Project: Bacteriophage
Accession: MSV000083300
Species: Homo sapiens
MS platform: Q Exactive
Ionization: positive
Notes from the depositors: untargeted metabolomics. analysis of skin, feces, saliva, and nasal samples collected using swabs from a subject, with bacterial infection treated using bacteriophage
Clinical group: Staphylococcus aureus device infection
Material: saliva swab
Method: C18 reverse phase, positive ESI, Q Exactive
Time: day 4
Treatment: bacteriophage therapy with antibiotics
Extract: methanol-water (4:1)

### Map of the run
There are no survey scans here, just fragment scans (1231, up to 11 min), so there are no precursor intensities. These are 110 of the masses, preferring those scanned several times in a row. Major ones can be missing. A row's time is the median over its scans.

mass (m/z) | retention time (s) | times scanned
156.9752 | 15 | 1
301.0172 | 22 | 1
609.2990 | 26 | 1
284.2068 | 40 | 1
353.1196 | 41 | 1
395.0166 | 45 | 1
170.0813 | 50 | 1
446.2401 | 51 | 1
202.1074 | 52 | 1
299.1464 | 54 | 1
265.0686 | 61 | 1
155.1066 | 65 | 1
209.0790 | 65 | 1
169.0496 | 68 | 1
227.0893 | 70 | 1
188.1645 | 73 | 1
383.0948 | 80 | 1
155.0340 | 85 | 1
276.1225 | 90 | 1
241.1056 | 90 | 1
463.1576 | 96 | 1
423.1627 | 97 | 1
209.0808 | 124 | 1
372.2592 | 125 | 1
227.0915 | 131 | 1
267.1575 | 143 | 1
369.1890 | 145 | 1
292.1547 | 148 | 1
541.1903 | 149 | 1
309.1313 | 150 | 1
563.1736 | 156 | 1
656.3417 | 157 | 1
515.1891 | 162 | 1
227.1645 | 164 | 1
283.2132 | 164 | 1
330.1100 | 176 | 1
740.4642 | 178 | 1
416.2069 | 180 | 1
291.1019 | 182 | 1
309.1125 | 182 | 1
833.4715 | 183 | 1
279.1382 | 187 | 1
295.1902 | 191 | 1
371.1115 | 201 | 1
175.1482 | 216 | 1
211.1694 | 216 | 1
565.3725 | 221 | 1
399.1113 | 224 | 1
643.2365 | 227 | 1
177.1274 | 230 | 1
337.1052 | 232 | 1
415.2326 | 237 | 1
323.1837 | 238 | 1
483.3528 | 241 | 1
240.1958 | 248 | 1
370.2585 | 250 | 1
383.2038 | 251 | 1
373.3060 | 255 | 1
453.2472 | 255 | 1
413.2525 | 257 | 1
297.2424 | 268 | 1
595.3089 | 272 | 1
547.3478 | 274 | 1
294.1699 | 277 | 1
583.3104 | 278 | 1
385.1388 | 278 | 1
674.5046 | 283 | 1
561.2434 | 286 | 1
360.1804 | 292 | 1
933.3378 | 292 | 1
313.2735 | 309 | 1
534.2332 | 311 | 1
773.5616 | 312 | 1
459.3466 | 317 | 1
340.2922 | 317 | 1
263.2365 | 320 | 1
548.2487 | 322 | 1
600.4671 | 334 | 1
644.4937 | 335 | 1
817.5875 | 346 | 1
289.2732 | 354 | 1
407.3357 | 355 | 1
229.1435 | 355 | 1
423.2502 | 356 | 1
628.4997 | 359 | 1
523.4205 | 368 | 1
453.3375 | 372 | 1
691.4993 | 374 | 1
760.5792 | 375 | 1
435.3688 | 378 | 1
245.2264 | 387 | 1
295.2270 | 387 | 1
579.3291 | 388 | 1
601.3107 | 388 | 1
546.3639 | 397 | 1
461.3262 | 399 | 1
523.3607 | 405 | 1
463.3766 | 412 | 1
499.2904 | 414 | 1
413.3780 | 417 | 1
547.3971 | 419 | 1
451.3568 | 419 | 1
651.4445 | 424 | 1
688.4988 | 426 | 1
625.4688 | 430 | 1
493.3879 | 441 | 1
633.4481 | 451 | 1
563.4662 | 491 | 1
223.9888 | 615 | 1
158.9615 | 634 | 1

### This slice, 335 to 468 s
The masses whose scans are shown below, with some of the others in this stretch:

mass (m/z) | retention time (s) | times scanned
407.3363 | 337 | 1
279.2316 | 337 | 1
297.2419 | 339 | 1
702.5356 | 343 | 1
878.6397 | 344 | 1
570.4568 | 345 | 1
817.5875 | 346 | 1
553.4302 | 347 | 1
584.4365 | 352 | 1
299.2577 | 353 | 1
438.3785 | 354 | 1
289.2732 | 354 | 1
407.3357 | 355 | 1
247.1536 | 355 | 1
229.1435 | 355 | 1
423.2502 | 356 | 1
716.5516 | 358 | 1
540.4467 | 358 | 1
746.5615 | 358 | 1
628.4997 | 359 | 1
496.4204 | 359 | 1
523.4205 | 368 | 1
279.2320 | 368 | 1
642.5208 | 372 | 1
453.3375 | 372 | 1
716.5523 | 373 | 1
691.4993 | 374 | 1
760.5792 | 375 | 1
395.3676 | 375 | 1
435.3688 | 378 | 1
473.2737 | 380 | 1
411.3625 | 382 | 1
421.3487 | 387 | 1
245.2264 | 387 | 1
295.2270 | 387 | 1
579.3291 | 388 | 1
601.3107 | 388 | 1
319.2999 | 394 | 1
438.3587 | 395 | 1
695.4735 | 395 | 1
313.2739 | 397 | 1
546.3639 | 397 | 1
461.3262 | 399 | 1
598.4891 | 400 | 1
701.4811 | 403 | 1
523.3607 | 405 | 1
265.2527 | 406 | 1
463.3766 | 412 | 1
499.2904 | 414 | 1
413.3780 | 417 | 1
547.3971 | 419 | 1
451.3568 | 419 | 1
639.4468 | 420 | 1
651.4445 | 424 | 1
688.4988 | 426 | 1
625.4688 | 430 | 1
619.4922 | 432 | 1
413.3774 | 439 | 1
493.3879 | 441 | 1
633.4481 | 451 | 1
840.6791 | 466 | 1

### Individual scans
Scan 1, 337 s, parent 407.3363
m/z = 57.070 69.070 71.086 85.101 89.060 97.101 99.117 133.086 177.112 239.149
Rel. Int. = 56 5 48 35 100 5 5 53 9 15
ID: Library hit: Laureth-5; C22H46O6; [M+H]+; CCCCCCCCCCCCOCCOCCOCCOCCOCCO. Chain isomers are possible.

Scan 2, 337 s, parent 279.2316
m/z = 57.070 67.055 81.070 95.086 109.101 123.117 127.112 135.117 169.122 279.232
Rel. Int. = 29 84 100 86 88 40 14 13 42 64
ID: Ion formula C18H31O2+; adduct and structure open. Confidence 1.00. Class: Fatty Acyls.

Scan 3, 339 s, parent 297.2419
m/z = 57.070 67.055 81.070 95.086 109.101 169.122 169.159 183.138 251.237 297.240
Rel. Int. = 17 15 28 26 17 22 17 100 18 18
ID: Ion formula C18H33O3+; adduct and structure open. Confidence 1.00.

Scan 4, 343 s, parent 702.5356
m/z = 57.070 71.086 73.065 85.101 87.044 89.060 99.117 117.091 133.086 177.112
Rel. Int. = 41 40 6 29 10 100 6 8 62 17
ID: Likely formula C35H72O12 ([M+NH4]+, ion C35H76NO12+). Confidence 0.96.

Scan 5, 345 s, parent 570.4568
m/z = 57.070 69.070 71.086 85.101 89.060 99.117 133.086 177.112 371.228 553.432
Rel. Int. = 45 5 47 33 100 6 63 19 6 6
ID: Tentatively CCCCCCCCCCCCCOCCOCCOCCOCCOCCOCCOCCOCCO or a related isomer (C29H60O9, [M+NH4]+). Confidence 0.52.
Possible structures for C29H60O9 [M+NH4]+ (probability):
- 0.41 CCCCCCCCCCCCCOCCOCCOCCOCCOCCOCCOCCOCCO
- 0.10 CC(C)CCCCCCCCCCOCCOCCOCCOCCOCCOCCOCCOCCO
- 0.49 not listed

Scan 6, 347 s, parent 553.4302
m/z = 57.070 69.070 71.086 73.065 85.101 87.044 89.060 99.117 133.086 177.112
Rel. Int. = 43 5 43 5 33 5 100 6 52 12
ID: Appears at about the same time as scan 5, and together they fit one molecule, C29H60O9, as [M+NH4]+ there and [M+H]+ here. So this ion is probably C29H61O9+.

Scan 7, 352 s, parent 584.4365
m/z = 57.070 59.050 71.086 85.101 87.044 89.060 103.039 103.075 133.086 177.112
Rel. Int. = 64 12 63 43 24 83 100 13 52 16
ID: Likely formula C29H58O10 ([M+NH4]+, ion C29H62NO10+). Confidence 1.00.
Possible structures for C29H58O10 [M+NH4]+ (probability):
- 0.50 CCCCCCCCCCCCCOCCOCCOCCOCCOCCOCCOCCOCC(=O)O
- 0.50 not listed

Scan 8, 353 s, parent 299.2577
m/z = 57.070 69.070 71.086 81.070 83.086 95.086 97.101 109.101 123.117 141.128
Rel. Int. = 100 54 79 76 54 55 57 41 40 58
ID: Ion formula C18H35O3+; adduct and structure open. Confidence 1.00. Class: Fatty Acyls.

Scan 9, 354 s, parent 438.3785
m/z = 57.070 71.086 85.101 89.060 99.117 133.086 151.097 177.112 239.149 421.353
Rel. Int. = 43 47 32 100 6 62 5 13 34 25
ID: Likely formula C23H48O6 ([M+NH4]+, ion C23H52NO6+). Confidence 0.99.

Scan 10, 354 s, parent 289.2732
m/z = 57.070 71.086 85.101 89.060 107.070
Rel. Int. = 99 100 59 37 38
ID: Likely formula C17H36O3 ([M+H]+, ion C17H37O3+). Confidence 0.99.
Possible structures for C17H36O3 [M+H]+ (probability):
- 0.27 2-(2-tridecoxyethoxy)ethanol, CCCCCCCCCCCCCOCCOCCO
- 0.73 not listed

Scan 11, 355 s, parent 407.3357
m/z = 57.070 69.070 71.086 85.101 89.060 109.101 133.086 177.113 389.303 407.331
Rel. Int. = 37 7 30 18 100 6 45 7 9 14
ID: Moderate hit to Laureth-5, CCCCCCCCCCCCOCCOCCOCCOCCOCCO; C22H46O6 as [M+H]+. The formula is firmer than the structure. Chain isomers are possible.

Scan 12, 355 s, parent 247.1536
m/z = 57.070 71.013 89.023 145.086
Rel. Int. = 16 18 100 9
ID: Tentatively dibutyl (s)-malate, CCCCOC(=O)CC(O)C(=O)OCCCC (C12H22O5, [M+H]+). Confidence 0.65.
Possible structures for C12H22O5 [M+H]+ (probability):
- 0.65 dibutyl (s)-malate, CCCCOC(=O)CC(O)C(=O)OCCCC
- 0.35 not listed

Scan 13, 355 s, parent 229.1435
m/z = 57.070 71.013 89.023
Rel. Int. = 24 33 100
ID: Comes out with scan 12, and the two masses fit one molecule, C12H22O5, as [M+H]+ there and [M+H-H2O]+ here. The ion is then C12H21O4+.

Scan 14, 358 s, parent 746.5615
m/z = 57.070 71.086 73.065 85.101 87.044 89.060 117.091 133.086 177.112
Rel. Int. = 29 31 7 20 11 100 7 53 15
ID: Likely formula C37H76O13 ([M+NH4]+, ion C37H80NO13+). Confidence 0.98.

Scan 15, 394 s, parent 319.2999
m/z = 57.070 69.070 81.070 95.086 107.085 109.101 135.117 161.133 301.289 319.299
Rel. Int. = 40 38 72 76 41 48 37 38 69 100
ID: Likely formula C22H40O2 ([M+H-H2O]+, ion C22H39O+). Confidence 0.80.

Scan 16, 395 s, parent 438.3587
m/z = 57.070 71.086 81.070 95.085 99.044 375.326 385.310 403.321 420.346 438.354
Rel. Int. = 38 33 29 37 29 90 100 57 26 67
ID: Precursor loses H2O + NH3 to 403.321. Fragments with one fitting formula: 99.044 C5H7O2+, 95.085 C7H11+, 81.070 C6H9+, 71.086 C5H11+, 57.070 C4H9+.

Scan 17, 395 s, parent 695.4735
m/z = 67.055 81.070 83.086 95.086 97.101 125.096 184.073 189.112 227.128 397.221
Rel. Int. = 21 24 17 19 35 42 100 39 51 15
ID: Fragments with one fitting formula: 125.096 C8H13O+, 97.101 C7H13+, 95.086 C7H11+, 81.070 C6H9+, 67.055 C5H7+.

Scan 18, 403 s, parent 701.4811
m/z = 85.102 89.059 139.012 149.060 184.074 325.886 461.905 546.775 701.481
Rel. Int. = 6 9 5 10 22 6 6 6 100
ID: Fragments with one fitting formula: 89.059 C4H9O2+, 85.102 C6H13+.

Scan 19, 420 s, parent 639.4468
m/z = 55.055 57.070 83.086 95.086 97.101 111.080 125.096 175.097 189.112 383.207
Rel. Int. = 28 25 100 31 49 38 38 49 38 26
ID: Tentative composition C36H63O9+.

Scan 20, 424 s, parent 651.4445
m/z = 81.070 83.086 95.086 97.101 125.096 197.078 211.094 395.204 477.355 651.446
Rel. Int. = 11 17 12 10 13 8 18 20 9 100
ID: Tentative formulas, best first: C35H64NaO9+, score 0.11. Fragments with one fitting formula: 125.096 C8H13O+, 97.101 C7H13+, 95.086 C7H11+, 83.086 C6H11+, 81.070 C6H9+.

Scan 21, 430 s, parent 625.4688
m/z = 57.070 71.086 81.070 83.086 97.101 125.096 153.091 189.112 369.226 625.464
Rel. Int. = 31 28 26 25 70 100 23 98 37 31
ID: Tentative formulas, best first: C36H65O8+, score 0.52. Top candidate: [M+H]+ of C36H64O8. Fragments with one fitting formula: 125.096 C8H13O+, 97.101 C7H13+, 81.070 C6H9+, 71.086 C5H11+, 57.070 C4H9+.

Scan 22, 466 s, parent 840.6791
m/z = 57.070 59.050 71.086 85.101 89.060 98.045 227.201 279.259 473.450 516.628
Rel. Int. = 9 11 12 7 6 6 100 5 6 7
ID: Tentatively CCCCCCCCCCCCCOCCOCCOCCOCCOCCOCCOCCOCCOCCOCCOC(=O)CCCCCCCCCCC or a related isomer (C45H90O12, [M+NH4]+). Confidence 0.69.

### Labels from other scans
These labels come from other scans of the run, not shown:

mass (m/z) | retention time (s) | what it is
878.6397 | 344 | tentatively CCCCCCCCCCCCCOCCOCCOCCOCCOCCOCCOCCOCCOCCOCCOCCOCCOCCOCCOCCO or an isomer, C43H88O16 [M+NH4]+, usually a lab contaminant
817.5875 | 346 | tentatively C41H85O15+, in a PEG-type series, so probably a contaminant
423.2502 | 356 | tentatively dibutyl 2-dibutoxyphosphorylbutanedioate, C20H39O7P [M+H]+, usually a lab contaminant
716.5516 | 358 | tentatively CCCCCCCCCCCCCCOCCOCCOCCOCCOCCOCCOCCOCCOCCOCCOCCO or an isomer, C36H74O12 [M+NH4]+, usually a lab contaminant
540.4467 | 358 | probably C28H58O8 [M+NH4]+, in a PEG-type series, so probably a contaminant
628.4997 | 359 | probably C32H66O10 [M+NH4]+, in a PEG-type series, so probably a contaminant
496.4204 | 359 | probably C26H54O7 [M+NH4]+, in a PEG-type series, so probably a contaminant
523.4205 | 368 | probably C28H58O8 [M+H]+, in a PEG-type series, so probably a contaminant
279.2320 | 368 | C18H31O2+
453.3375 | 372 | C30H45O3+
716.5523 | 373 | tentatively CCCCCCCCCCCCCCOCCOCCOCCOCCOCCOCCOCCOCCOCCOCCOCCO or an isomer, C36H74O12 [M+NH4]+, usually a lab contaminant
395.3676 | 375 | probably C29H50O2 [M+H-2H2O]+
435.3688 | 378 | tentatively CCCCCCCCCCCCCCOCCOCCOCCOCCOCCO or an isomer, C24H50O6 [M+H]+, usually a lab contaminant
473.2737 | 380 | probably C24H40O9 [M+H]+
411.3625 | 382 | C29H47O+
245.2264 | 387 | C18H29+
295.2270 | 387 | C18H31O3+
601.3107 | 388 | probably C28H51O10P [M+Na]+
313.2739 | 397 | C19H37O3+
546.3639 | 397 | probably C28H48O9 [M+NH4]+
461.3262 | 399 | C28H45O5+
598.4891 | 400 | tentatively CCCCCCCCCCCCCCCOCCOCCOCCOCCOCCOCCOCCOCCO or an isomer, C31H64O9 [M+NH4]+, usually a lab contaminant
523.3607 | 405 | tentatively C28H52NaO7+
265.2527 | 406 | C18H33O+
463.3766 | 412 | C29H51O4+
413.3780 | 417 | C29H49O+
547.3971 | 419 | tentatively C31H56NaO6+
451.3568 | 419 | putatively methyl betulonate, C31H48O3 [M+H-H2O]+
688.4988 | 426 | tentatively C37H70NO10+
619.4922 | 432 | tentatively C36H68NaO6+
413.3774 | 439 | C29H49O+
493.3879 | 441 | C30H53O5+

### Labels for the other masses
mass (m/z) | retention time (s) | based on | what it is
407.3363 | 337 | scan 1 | putatively Laureth-5 or an isomer, C22H46O6 [M+H]+, usually a lab contaminant
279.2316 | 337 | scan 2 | C18H31O2+
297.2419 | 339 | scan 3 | C18H33O3+
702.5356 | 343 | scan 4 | probably C35H72O12 [M+NH4]+, in a PEG-type series, so probably a contaminant
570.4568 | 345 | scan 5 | tentatively CCCCCCCCCCCCCOCCOCCOCCOCCOCCOCCOCCOCCO or an isomer, C29H60O9 [M+NH4]+, usually a lab contaminant
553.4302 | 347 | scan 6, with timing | probably [M+H]+ of the molecule that gives 570.4568 (tentatively CCCCCCCCCCCCCOCCOCCOCCOCCOCCOCCOCCOCCO or an isomer), usually a lab contaminant
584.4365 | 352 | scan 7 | probably C29H58O10 [M+NH4]+
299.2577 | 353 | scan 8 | C18H35O3+
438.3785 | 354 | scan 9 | probably C23H48O6 [M+NH4]+, in a PEG-type series, so probably a contaminant
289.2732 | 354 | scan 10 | probably C17H36O3 [M+H]+, in a PEG-type series, so probably a contaminant
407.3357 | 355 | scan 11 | tentatively Laureth-5 or an isomer, C22H46O6 [M+H]+, usually a lab contaminant
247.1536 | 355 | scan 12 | tentatively dibutyl (s)-malate, C12H22O5 [M+H]+, usually a lab contaminant
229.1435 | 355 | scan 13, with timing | probably [M+H-H2O]+ of the molecule that gives 247.1536 (tentatively dibutyl (s)-malate), usually a lab contaminant
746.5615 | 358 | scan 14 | probably C37H76O13 [M+NH4]+, in a PEG-type series, so probably a contaminant
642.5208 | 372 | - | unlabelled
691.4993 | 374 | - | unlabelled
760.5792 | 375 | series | likely a PEG-type polymer or detergent, in a series 44.026 Da apart in neutral mass
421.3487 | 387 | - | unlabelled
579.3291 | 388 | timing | probably [M+H]+ of the molecule that gives 601.3107 (C28H51O10P)
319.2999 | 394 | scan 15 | probably C22H40O2 [M+H-H2O]+
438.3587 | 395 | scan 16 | unlabelled
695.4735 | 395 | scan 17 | unlabelled
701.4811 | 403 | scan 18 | unlabelled
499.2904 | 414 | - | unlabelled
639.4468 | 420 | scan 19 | tentatively C36H63O9+
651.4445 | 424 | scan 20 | unlabelled
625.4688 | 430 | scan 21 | unlabelled
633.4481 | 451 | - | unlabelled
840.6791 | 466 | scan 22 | tentatively CCCCCCCCCCCCCOCCOCCOCCOCCOCCOCCOCCOCCOCCOCCOC(=O)CCCCCCCCCCC or an isomer, C45H90O12 [M+NH4]+, usually a lab contaminant

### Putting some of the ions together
- At 345 s, 2 masses probably come from one molecule, tentatively CCCCCCCCCCCCCOCCOCCOCCOCCOCCOCCOCCOCCO or an isomer (C29H60O9), usually a lab contaminant: 570.4568 [M+NH4]+ and 553.4302 [M+H]+.
- At 355 s, 2 masses probably come from one molecule, tentatively dibutyl (s)-malate (C12H22O5), usually a lab contaminant: 247.1536 [M+H]+ and 229.1435 [M+H-H2O]+.
- At 388 s, 2 masses probably come from one molecule, C28H51O10P: 601.3107 [M+Na]+ and 579.3291 [M+H]+.